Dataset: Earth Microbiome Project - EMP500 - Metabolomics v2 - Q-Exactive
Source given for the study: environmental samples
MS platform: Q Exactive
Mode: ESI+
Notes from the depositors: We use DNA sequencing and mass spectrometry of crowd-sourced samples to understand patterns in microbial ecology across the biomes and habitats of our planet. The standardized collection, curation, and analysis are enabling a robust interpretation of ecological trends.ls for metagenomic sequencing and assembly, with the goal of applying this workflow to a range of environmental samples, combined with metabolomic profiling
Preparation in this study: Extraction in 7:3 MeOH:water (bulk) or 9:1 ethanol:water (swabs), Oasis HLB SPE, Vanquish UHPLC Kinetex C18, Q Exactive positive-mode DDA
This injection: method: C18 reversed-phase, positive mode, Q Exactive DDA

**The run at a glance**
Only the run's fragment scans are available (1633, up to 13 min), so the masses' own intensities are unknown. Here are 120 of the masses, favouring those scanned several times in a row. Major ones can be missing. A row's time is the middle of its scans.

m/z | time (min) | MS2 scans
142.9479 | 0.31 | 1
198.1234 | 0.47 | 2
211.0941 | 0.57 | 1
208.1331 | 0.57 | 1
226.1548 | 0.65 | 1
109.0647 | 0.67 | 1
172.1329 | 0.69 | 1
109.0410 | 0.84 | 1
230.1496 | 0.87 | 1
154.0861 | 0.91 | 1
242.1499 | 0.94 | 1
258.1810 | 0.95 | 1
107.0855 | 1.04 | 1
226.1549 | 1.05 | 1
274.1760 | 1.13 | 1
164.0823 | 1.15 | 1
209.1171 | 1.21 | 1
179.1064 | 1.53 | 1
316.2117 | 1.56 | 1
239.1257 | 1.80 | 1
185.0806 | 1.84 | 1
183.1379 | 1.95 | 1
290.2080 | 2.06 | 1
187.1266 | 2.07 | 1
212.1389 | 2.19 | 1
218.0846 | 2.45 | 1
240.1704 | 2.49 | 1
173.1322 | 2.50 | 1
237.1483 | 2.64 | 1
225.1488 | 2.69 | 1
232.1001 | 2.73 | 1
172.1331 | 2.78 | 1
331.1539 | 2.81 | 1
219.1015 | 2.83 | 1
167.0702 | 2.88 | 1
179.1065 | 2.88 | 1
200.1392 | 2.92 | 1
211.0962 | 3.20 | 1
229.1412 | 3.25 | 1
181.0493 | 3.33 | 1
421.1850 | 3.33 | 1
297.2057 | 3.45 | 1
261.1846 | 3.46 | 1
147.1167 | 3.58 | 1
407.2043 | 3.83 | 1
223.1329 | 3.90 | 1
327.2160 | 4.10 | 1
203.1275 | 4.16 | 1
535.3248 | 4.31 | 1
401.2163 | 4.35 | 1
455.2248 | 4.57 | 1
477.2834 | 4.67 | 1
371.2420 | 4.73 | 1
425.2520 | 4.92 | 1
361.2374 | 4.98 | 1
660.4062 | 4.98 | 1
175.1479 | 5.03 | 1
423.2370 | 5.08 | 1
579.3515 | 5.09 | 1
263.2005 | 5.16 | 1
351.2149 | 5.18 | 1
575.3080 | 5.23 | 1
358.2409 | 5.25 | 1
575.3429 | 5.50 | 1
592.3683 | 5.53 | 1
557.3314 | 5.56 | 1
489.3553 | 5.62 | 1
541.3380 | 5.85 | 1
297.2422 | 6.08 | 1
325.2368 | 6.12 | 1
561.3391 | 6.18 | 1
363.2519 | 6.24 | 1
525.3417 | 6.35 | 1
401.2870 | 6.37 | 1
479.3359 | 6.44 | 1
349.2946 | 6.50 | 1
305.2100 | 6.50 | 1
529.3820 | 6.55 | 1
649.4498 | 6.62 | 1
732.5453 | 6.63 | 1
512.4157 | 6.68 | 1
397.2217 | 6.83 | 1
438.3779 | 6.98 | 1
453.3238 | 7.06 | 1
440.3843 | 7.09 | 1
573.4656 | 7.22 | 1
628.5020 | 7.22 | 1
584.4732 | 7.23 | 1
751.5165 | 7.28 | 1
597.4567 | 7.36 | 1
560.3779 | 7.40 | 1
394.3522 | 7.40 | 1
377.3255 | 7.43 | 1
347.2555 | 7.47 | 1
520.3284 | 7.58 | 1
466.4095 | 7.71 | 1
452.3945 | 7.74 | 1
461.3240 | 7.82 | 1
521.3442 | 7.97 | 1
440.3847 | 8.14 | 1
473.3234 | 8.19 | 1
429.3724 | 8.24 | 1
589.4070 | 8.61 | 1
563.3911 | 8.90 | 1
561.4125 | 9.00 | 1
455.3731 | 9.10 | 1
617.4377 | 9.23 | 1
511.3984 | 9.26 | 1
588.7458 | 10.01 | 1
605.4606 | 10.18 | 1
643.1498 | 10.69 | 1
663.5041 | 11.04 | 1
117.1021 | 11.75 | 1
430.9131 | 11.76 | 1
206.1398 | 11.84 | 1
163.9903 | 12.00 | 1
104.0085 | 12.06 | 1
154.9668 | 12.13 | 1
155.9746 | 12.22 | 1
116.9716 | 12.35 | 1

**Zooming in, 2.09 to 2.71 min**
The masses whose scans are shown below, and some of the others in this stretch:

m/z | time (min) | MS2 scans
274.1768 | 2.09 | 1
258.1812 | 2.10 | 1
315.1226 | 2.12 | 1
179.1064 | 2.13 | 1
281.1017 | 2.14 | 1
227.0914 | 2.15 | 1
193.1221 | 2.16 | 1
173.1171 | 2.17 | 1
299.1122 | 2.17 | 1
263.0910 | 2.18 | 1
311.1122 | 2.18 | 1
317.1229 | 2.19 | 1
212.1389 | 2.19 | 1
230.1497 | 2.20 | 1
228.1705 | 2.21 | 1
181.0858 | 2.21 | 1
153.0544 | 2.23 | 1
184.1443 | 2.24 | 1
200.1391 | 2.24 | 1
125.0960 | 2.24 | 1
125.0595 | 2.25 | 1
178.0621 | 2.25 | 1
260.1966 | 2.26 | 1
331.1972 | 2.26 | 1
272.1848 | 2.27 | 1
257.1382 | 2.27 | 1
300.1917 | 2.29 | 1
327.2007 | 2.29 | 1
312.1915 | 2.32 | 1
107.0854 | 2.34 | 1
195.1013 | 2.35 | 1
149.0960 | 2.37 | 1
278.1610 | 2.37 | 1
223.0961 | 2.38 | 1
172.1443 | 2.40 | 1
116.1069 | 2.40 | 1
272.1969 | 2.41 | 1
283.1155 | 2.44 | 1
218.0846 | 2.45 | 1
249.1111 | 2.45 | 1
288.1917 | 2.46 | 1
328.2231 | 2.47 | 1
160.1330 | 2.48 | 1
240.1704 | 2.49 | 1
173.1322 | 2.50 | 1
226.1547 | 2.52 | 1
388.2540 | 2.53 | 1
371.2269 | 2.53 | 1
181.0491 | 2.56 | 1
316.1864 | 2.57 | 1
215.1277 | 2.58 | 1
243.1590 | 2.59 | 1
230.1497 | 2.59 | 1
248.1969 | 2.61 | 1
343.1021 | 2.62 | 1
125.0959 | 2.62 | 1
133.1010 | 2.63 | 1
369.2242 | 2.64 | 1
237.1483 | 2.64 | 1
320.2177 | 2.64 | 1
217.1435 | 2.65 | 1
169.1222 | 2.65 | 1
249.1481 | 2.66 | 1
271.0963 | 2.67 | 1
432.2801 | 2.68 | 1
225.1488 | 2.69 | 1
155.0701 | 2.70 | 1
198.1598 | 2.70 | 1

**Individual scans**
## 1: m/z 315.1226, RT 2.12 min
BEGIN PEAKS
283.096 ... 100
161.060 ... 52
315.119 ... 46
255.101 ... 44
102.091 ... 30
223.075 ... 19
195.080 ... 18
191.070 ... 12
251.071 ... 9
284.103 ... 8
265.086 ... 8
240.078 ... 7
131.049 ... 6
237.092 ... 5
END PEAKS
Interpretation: Composition C18H19O5+; not identified further. (p = 0.99).
Peak assignments:
131.049: C9H7O+
161.060: C10H9O2+
191.070: C11H11O3+
195.080: C14H11O+
223.075: C15H11O2+ loss of C3H8O3
251.071: C16H11O3+
255.101: C16H15O3+ loss of C2H4O2
265.086: C17H13O3+
283.096: C17H15O4+ loss of CH4O
315.119: C18H19O5+ precursor

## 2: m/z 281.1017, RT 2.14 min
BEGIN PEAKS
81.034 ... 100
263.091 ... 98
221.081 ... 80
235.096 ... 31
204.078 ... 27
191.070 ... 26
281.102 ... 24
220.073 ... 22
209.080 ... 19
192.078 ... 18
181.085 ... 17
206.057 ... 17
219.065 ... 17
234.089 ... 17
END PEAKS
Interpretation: Composition C14H17O6+; not identified further. (p = 0.99).
Peak assignments:
81.034: C5H5O+
181.085: C10H13O3+
191.070: C11H11O3+ loss of C3H6O3
192.078: C11H12O3+•
204.078: C12H12O3+•
206.057: C11H10O4+•
209.080: C11H13O4+ loss of C3H4O2
219.065: C12H11O4+ loss of C2H6O2
220.073: C12H12O4+•
221.081: C12H13O4+ loss of C2H4O2
234.089: C13H14O4+•
235.096: C13H15O4+ loss of CH2O2
263.091: C14H15O5+ loss of H2O
281.102: C14H17O6+ precursor

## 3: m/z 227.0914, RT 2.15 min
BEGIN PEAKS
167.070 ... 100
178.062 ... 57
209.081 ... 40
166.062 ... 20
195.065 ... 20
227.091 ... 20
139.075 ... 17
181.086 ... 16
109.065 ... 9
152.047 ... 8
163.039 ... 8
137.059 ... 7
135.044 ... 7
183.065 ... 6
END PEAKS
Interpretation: Composition C11H15O5+; not identified further. (p = 1.00).
Peak assignments:
109.065: C7H9O+
135.044: C8H7O2+ loss of C3H8O3
137.059: C8H9O2+ loss of C3H6O3
139.075: C8H11O2+ loss of C3H4O3
163.039: C9H7O3+
166.062: C9H10O3+•
167.070: C9H11O3+ loss of C2H4O2
178.062: C10H10O3+•
181.086: C10H13O3+ loss of CH2O2
183.065: C9H11O4+ loss of C2H4O
195.065: C10H11O4+ loss of CH4O
209.081: C11H13O4+ loss of H2O
227.091: C11H15O5+ precursor

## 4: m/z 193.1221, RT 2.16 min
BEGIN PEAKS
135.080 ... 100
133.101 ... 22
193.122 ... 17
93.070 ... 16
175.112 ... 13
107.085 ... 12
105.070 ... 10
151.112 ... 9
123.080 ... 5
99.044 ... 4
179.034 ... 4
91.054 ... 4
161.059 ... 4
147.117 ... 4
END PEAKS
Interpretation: Composition C12H17O2+; not identified further. (p = 1.00).
Peak assignments:
91.054: C7H7+
93.070: C7H9+
99.044: C5H7O2+ loss of C7H10
105.070: C8H9+ loss of C4H8O2
107.085: C8H11+ loss of C4H6O2
123.080: C8H11O+ loss of C4H6O
133.101: C10H13+ loss of C2H4O2
135.080: C9H11O+ loss of C3H6O
147.117: C11H15+ loss of CH2O2
151.112: C10H15O+ loss of C2H2O
175.112: C12H15O+ loss of H2O
193.122: C12H17O2+ precursor

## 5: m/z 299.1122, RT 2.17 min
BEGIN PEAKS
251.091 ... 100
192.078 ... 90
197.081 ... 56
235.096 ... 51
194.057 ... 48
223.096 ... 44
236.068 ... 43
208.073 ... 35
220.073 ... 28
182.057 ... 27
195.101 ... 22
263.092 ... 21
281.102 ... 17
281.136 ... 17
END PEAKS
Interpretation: Composition C14H19O7+; not identified further. (p = 0.99).
Peak assignments:
182.057: C9H10O4+•
192.078: C11H12O3+•
194.057: C10H10O4+•
195.101: C11H15O3+
197.081: C10H13O4+
208.073: C11H12O4+•
220.073: C12H12O4+•
223.096: C12H15O4+ loss of C2H4O3
235.096: C13H15O4+ loss of CH2O2 + H2O
236.068: C12H12O5+•
251.091: C13H15O5+ loss of CH4O2
263.092: C14H15O5+ loss of 2 H2O
281.102: C14H17O6+ loss of H2O

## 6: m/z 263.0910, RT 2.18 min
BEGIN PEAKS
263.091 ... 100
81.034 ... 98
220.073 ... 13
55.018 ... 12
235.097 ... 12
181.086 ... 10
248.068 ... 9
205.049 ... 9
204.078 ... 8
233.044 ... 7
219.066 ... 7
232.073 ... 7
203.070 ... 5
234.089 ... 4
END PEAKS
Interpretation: Composition C14H15O5+; not identified further. (p = 0.99).
Peak assignments:
55.018: C3H3O+
81.034: C5H5O+
181.086: C10H13O3+ loss of C4H2O2
203.070: C12H11O3+ loss of C2H4O2
205.049: C11H9O4+ loss of C3H6O
219.066: C12H11O4+ loss of C2H4O
220.073: C12H12O4+•
233.044: C12H9O5+ loss of C2H6
235.097: C13H15O4+ loss of CO
263.091: C14H15O5+ precursor

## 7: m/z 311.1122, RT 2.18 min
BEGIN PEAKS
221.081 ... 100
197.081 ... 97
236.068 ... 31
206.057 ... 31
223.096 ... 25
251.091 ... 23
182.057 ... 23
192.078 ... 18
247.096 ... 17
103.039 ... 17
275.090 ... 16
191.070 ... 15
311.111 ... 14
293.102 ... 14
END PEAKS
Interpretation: Composition C15H19O7+; not identified further. (p = 0.99).
Peak assignments:
103.039: C4H7O3+
182.057: C9H10O4+•
191.070: C11H11O3+
192.078: C11H12O3+•
197.081: C10H13O4+
206.057: C11H10O4+•
221.081: C12H13O4+ loss of C3H6O3
223.096: C12H15O4+ loss of C3H4O3
236.068: C12H12O5+•
247.096: C14H15O4+ loss of CH2O2 + H2O
251.091: C13H15O5+ loss of C2H4O2
275.090: C15H15O5+ loss of 2 H2O
293.102: C15H17O6+ loss of H2O
311.111: C15H19O7+ precursor

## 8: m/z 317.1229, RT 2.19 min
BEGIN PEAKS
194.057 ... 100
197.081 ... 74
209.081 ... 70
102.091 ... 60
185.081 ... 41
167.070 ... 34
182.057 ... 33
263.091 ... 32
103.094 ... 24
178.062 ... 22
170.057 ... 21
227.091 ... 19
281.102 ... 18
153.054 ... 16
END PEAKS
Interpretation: Ion C14H21O8+, likely [M+H]+ of C14H20O8; structure open. (p = 0.96).
Peak assignments:
153.054: C8H9O3+
167.070: C9H11O3+
170.057: C8H10O4+•
178.062: C10H10O3+•
182.057: C9H10O4+•
185.081: C9H13O4+
194.057: C10H10O4+•
197.081: C10H13O4+
209.081: C11H13O4+
227.091: C11H15O5+ loss of C3H6O3
263.091: C14H15O5+ loss of 3 H2O
281.102: C14H17O6+ loss of 2 H2O

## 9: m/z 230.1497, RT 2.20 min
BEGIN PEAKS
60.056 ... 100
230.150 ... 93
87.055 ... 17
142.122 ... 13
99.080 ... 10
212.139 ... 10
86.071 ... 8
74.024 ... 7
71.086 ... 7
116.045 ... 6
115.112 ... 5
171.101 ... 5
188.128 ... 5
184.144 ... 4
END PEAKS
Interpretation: Ion C10H20N3O3+, likely [M+H]+ of C10H19N3O3; structure open. (p = 0.97).
Peak assignments:
71.086: C5H11+
74.024: C2H4NO2+
86.071: C3H8N3+
87.055: C3H7N2O+
99.080: C6H11O+
115.112: C7H15O+
116.045: C3H6N3O2+
142.122: C8H16NO+ loss of C2H4N2O2
171.101: C9H15O3+ loss of CH5N3
184.144: C9H18N3O+ loss of CH2O2
188.128: C9H18NO3+ loss of CH2N2
212.139: C10H18N3O2+ loss of H2O
230.150: C10H20N3O3+ precursor
Chance of each structure for C10H19N3O3 [M+H]+:
CCCCCC(=O)CC(N=C(N)N)C(=O)O (in silico): 0.16
other: 0.84

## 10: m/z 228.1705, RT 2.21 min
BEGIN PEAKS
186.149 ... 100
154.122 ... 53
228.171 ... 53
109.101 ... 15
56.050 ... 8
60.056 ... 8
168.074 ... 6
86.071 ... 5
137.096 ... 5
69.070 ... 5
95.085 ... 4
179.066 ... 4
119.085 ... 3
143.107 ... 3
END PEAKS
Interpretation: Composition C11H22N3O2+; not identified further. (p = 0.99).
Peak assignments:
56.050: C3H6N+
69.070: C5H9+
86.071: C3H8N3+
95.085: C7H11+
109.101: C8H13+
137.096: C9H13O+ loss of C2H9N3O
154.122: C9H16NO+ loss of C2H6N2O
186.149: C10H20NO2+ loss of CH2N2
228.171: C11H22N3O2+ precursor

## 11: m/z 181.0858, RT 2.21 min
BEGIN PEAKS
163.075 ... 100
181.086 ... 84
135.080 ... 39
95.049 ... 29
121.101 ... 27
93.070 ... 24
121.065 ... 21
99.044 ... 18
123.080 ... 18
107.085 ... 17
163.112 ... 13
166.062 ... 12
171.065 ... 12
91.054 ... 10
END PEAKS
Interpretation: Composition C10H13O3+; not identified further. (p = 1.00).
Peak assignments:
91.054: C7H7+ loss of C3H6O3
93.070: C7H9+ loss of C3H4O3
95.049: C6H7O+ loss of C4H6O2
99.044: C5H7O2+ loss of C5H6O
107.085: C8H11+ loss of C2H2O3
121.065: C8H9O+ loss of C2H4O2
123.080: C8H11O+ loss of C2H2O2
135.080: C9H11O+ loss of CH2O2
163.075: C10H11O2+ loss of H2O
166.062: C9H10O3+•
181.086: C10H13O3+ precursor

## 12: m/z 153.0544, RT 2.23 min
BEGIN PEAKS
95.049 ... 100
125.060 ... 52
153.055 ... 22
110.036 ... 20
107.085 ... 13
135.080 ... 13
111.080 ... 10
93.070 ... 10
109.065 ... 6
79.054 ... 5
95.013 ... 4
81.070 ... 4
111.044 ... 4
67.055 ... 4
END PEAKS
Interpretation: Composition C8H9O3+; not identified further. May be an in-source fragment. (p = 1.00).
Peak assignments:
79.054: C6H7+ loss of C2H2O3
95.013: C5H3O2+ loss of C3H6O
95.049: C6H7O+ loss of C2H2O2
109.065: C7H9O+ loss of CO2
110.036: C6H6O2+•
125.060: C7H9O2+ loss of CO
153.055: C8H9O3+ precursor

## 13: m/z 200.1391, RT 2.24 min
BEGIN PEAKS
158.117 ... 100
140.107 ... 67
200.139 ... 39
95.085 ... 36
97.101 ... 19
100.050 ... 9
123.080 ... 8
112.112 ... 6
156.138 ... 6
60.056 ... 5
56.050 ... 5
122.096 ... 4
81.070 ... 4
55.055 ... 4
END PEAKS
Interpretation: Composition C9H18N3O2+; not identified further. (p = 0.99).
Peak assignments:
56.050: C3H6N+
95.085: C7H11+
97.101: C7H13+
100.050: C3H6N3O+
112.112: C7H14N+ loss of C2H4N2O2
122.096: C8H12N+ loss of CH6N2O2
123.080: C8H11O+ loss of CH7N3O
140.107: C8H14NO+ loss of CH4N2O
158.117: C8H16NO2+ loss of CH2N2
200.139: C9H18N3O2+ precursor

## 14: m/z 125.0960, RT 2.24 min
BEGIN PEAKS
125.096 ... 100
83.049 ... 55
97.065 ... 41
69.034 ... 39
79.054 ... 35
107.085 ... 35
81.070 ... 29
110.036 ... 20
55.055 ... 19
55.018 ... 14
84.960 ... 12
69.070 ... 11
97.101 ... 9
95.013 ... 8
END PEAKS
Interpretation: Composition C8H13O+; not identified further. (p = 1.00).
Peak assignments:
55.018: C3H3O+ loss of C5H10
55.055: C4H7+ loss of C4H6O
69.034: C4H5O+ loss of C4H8
69.070: C5H9+ loss of C3H4O
79.054: C6H7+ loss of C2H6O
81.070: C6H9+ loss of C2H4O
83.049: C5H7O+ loss of C3H6
97.065: C6H9O+ loss of C2H4
97.101: C7H13+ loss of CO
107.085: C8H11+ loss of H2O

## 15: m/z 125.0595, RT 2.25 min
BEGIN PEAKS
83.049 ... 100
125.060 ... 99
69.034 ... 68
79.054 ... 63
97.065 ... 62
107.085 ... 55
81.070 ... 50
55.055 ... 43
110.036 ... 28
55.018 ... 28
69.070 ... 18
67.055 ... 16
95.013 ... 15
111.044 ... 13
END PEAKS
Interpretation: Composition C7H9O2+; not identified further. (p = 1.00).
Peak assignments:
55.018: C3H3O+ loss of C4H6O
55.055: C4H7+ loss of C3H2O2
67.055: C5H7+ loss of C2H2O2
69.034: C4H5O+ loss of C3H4O
69.070: C5H9+ loss of C2O2
79.054: C6H7+ loss of CH2O2
81.070: C6H9+ loss of CO2
83.049: C5H7O+ loss of C2H2O
95.013: C5H3O2+ loss of C2H6
97.065: C6H9O+ loss of CO
110.036: C6H6O2+•
111.044: C6H7O2+ loss of CH2
125.060: C7H9O2+ precursor

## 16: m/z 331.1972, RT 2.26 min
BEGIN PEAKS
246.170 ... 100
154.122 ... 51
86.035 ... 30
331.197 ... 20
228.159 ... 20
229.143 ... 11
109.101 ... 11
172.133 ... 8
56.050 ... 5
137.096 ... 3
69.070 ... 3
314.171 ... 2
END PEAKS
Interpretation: Ion C14H27N4O5+, likely [M+H]+ of C14H26N4O5; structure open. (p = 0.72).
Peak assignments:
56.050: C3H6N+
109.101: C8H13+
154.122: C9H16NO+
172.133: C9H18NO2+
228.159: C12H22NO3+
229.143: C12H21O4+
246.170: C12H24NO4+ loss of C2H3N3O
331.197: C14H27N4O5+ precursor

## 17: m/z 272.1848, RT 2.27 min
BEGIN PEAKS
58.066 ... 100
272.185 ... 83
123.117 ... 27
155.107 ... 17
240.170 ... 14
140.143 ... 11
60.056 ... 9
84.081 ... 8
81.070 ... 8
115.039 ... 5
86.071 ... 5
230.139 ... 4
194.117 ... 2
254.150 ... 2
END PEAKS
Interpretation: Ion C14H26NO4+, likely [M+H]+ of C14H25NO4; structure open. (p = 0.94).
Peak assignments:
58.066: C3H8N+
81.070: C6H9+
84.081: C5H10N+
115.039: C5H7O3+
123.117: C9H15+
140.143: C9H18N+
155.107: C9H15O2+
272.185: C14H26NO4+ precursor
Chance of each structure for C14H25NO4 [M+H]+:
COC(=O)CCC(=O)OC1CC(C)(C)NC(C)(C)C1: 0.25
CC1(C)CC(OC(=O)CCCC(=O)O)CC(C)(C)N1: 0.23
CC(CC(=O)OC1CC(C)(C)NC(C)(C)C1)C(=O)O: 0.04
other: 0.48

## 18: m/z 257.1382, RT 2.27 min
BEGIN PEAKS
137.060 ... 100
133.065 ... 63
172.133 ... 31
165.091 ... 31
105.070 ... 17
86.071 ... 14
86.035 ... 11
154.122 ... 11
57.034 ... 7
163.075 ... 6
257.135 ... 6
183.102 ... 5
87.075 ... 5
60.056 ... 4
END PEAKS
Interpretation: Ion C13H21O5+, likely [M+H]+ of C13H20O5; structure open. (p = 0.98).
Peak assignments:
57.034: C3H5O+
105.070: C8H9+
133.065: C9H9O+
137.060: C8H9O2+
163.075: C10H11O2+
165.091: C10H13O2+ loss of C3H8O3
183.102: C10H15O3+ loss of C3H6O2
257.135: C13H21O5+ precursor
Chance of each structure for C13H20O5 [M+H]+:
2-[4-(3-Hydroxypropyl)-2-methoxyphenoxy]-1,3-propanediol, COc1cc(CCCO)ccc1OC(CO)CO: 0.49
other: 0.51

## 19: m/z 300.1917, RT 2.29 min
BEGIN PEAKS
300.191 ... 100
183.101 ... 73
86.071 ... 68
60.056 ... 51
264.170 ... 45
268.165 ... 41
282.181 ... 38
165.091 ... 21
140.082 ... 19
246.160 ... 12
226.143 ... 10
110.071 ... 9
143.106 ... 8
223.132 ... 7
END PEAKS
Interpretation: Ion formula probably C14H26N3O4+. (p = 0.51).
Peak assignments:
86.071: C3H8N3+
110.071: C5H8N3+
140.082: C6H10N3O+
143.106: C8H15O2+
165.091: C10H13O2+
183.101: C10H15O3+
223.132: C13H19O3+ loss of CH7N3O
226.143: C12H20NO3+ loss of C2H6N2O
246.160: C14H20N3O+ loss of 3 H2O
264.170: C14H22N3O2+ loss of 2 H2O
268.165: C13H22N3O3+ loss of CH4O
282.181: C14H24N3O3+ loss of H2O
300.191: C14H26N3O4+ precursor

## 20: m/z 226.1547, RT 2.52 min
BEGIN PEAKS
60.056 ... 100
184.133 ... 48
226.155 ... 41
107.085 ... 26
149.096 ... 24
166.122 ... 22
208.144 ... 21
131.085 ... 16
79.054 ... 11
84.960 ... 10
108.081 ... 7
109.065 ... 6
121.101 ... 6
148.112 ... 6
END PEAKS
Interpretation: Composition C11H20N3O2+; not identified further. (p = 0.99).
Peak assignments:
79.054: C6H7+
107.085: C8H11+
108.081: C7H10N+
109.065: C7H9O+
121.101: C9H13+
131.085: C10H11+
148.112: C10H14N+ loss of CH6N2O2
149.096: C10H13O+ loss of CH7N3O
166.122: C10H16NO+ loss of CH4N2O
184.133: C10H18NO2+ loss of CH2N2
208.144: C11H18N3O+ loss of H2O
226.155: C11H20N3O2+ precursor

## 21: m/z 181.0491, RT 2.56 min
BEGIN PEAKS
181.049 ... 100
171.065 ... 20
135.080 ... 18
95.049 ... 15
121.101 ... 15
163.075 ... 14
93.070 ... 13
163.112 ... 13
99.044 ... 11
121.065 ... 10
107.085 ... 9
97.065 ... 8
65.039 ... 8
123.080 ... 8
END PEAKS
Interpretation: Composition C9H9O4+; not identified further.

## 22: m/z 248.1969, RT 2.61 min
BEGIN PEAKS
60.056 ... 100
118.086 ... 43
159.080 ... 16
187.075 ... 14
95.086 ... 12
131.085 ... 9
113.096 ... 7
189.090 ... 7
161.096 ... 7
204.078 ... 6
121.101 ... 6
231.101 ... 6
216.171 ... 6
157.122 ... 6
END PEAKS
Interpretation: Low-mass fragments fit 157.122 C9H17O2+, 118.086 C5H12NO2+, 113.096 C7H13O+, 95.086 C7H11+. Ranked ion formulas (unconfirmed): C11H26N3O3+ 0.11.

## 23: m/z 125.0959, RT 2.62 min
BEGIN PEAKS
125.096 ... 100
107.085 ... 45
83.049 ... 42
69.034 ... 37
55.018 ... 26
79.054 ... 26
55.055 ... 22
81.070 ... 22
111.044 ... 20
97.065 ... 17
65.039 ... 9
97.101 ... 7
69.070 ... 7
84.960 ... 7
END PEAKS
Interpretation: Composition C8H13O+; not identified further. May be an in-source fragment. (p = 0.99).
Peak assignments:
55.018: C3H3O+ loss of C5H10
55.055: C4H7+ loss of C4H6O
65.039: C5H5+ loss of C3H8O
69.034: C4H5O+ loss of C4H8
69.070: C5H9+ loss of C3H4O
79.054: C6H7+ loss of C2H6O
81.070: C6H9+ loss of C2H4O
83.049: C5H7O+ loss of C3H6
97.065: C6H9O+ loss of C2H4
97.101: C7H13+ loss of CO
107.085: C8H11+ loss of H2O

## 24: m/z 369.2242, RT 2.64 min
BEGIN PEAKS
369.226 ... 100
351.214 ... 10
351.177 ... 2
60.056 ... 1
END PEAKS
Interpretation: Ion formula probably C18H34NaO6+. (p = 0.76).
Peak assignments:
351.214: C18H32NaO5+ loss of H2O
369.226: C18H34NaO6+ precursor

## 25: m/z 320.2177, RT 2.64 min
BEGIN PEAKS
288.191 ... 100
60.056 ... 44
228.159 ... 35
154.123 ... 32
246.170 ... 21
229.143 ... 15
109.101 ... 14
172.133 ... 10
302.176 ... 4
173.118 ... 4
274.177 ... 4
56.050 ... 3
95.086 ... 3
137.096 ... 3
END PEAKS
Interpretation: Ion formula probably C14H30N3O5+. (p = 0.75).
Peak assignments:
109.101: C8H13+
154.123: C9H16NO+
172.133: C9H18NO2+
173.118: C9H17O3+
228.159: C12H22NO3+ loss of C2H8N2O2
229.143: C12H21O4+ loss of C2H9N3O
246.170: C12H24NO4+ loss of C2H6N2O
288.191: C13H26N3O4+ loss of CH4O

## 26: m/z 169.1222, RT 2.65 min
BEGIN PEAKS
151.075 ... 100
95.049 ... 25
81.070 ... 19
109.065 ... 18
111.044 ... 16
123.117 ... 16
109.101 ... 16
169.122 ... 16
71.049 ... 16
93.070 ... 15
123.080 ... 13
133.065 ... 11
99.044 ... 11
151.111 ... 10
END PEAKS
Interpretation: Ion C10H17O2+, likely [M+H]+ of C10H16O2; structure open. (p = 0.96).
Peak assignments:
71.049: C4H7O+ loss of C6H10O
81.070: C6H9+ loss of C4H8O2
93.070: C7H9+ loss of C3H8O2
95.049: C6H7O+ loss of C4H10O
99.044: C5H7O2+ loss of C5H10
109.065: C7H9O+ loss of C3H8O
109.101: C8H13+ loss of C2H4O2
111.044: C6H7O2+ loss of C4H10
123.080: C8H11O+ loss of C2H6O
123.117: C9H15+ loss of CH2O2
151.111: C10H15O+ loss of H2O
169.122: C10H17O2+ precursor

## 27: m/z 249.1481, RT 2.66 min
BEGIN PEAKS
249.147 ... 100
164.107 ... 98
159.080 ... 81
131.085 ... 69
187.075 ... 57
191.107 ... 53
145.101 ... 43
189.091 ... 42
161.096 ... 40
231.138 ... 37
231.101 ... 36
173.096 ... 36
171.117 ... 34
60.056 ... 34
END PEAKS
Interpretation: Composition C15H21O3+; not identified further. (p = 1.00).
Peak assignments:
131.085: C10H11+
145.101: C11H13+
159.080: C11H11O+ loss of C4H10O2
161.096: C11H13O+ loss of C4H8O2
171.117: C13H15+ loss of C2H6O3
173.096: C12H13O+ loss of C3H8O2
187.075: C12H11O2+
189.091: C12H13O2+ loss of C3H8O
191.107: C12H15O2+ loss of C3H6O
231.138: C15H19O2+ loss of H2O
249.147: C15H21O3+ precursor

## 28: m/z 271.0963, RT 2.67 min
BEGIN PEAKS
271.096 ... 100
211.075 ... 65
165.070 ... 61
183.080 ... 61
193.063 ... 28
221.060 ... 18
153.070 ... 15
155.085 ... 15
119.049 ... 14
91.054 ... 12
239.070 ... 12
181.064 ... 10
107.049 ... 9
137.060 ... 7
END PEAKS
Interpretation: [M+H]+ of C16H14O4; a weak lead is COc1cc(C=Cc2ccc(O)c(C=O)c2)ccc1O or something close to it. (p = 0.50).
Peak assignments:
91.054: C7H7+
107.049: C7H7O+
119.049: C8H7O+
137.060: C8H9O2+
153.070: C12H9+
155.085: C12H11+
165.070: C13H9+
181.064: C13H9O+ loss of C3H6O3
183.080: C13H11O+ loss of C3H4O3
211.075: C14H11O2+ loss of C2H4O2
221.060: C15H9O2+
239.070: C15H11O3+ loss of CH4O
271.096: C16H15O4+ precursor
Chance of each structure for C16H14O4 [M+H]+:
COc1cc(C=Cc2ccc(O)c(C=O)c2)ccc1O: 0.12
COc1cc(C=Cc2ccc(O)cc2)cc(C=O)c1O (in silico): 0.05
other: 0.83

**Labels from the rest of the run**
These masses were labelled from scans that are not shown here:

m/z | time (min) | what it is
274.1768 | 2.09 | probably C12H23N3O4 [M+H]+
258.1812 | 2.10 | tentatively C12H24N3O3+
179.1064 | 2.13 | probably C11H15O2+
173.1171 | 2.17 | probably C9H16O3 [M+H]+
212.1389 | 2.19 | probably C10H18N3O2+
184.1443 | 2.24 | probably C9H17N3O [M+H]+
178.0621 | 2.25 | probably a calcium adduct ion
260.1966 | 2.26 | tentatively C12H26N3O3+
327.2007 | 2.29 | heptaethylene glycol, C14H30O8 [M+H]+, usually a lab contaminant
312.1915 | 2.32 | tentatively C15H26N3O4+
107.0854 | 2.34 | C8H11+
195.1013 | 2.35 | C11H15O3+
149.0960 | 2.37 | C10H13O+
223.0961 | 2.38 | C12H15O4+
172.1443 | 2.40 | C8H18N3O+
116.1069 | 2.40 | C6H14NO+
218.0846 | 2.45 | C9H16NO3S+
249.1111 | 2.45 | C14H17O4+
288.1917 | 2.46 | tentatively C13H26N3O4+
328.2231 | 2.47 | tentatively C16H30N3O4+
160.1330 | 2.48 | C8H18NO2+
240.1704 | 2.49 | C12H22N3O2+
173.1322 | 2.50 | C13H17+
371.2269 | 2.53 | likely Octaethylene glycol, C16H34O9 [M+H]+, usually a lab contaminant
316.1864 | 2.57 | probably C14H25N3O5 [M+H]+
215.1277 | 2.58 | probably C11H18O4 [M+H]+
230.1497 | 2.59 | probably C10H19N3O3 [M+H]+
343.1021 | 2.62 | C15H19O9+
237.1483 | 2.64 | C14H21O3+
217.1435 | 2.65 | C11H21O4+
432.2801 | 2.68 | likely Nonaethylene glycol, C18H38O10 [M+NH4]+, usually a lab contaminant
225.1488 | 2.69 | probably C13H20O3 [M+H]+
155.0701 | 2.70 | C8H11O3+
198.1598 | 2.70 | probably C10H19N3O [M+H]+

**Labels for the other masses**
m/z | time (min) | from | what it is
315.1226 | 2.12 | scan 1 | C18H19O5+
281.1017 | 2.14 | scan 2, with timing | probably [M+H-2H2O]+ of the molecule that gives 317.1229 (C14H20O8)
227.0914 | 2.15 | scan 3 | C11H15O5+
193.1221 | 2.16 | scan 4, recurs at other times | C12H17O2+ (perhaps background, or a peak's tail)
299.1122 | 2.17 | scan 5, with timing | probably [M+H-H2O]+ of the molecule that gives 317.1229 (C14H20O8)
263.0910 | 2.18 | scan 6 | C14H15O5+
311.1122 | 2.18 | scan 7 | C15H19O7+
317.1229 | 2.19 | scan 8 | probably C14H20O8 [M+H]+
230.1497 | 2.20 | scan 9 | probably C10H19N3O3 [M+H]+
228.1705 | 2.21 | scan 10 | C11H22N3O2+
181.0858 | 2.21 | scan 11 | C10H13O3+
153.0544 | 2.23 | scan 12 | C8H9O3+
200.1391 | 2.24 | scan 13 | C9H18N3O2+
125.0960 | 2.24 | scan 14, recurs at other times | C8H13O+ (perhaps background, or a peak's tail)
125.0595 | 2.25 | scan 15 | C7H9O2+
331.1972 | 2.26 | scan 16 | probably C14H26N4O5 [M+H]+
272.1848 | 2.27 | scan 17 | probably C14H25NO4 [M+H]+
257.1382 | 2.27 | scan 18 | probably C13H20O5 [M+H]+
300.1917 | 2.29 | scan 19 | tentatively C14H26N3O4+
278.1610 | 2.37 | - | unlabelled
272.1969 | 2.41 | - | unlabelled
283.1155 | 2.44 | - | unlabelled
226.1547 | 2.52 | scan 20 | C11H20N3O2+
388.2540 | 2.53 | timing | probably [M+NH4]+ of the molecule that gives 371.2269 (likely Octaethylene glycol), usually a lab contaminant
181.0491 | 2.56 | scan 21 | probably C9H9O4+
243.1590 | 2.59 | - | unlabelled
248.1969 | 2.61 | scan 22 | unlabelled
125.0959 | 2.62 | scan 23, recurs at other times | C8H13O+ (perhaps background, or a peak's tail)
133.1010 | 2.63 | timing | probably [M+H-2H2O]+ of the molecule that gives 169.1222 (C10H16O2)
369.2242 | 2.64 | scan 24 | tentatively C18H34NaO6+
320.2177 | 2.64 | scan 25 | tentatively C14H30N3O5+
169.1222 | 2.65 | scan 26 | probably C10H16O2 [M+H]+
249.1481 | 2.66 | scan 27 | C15H21O3+
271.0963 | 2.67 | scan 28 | tentatively COc1cc(C=Cc2ccc(O)c(C=O)c2)ccc1O or an isomer, C16H14O4 [M+H]+

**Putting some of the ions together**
- At 2.19 min, 3 masses probably come from one molecule, C14H20O8: 317.1229 [M+H]+, 299.1122 [M+H-H2O]+ and 281.1017 [M+H-2H2O]+.
- At 2.53 min, 2 masses probably come from one molecule, likely Octaethylene glycol (C16H34O9), usually a lab contaminant: 371.2269 [M+H]+ and 388.2540 [M+NH4]+.
- At 2.65 min, 2 masses probably come from one molecule, C10H16O2: 169.1222 [M+H]+ and 133.1010 [M+H-2H2O]+.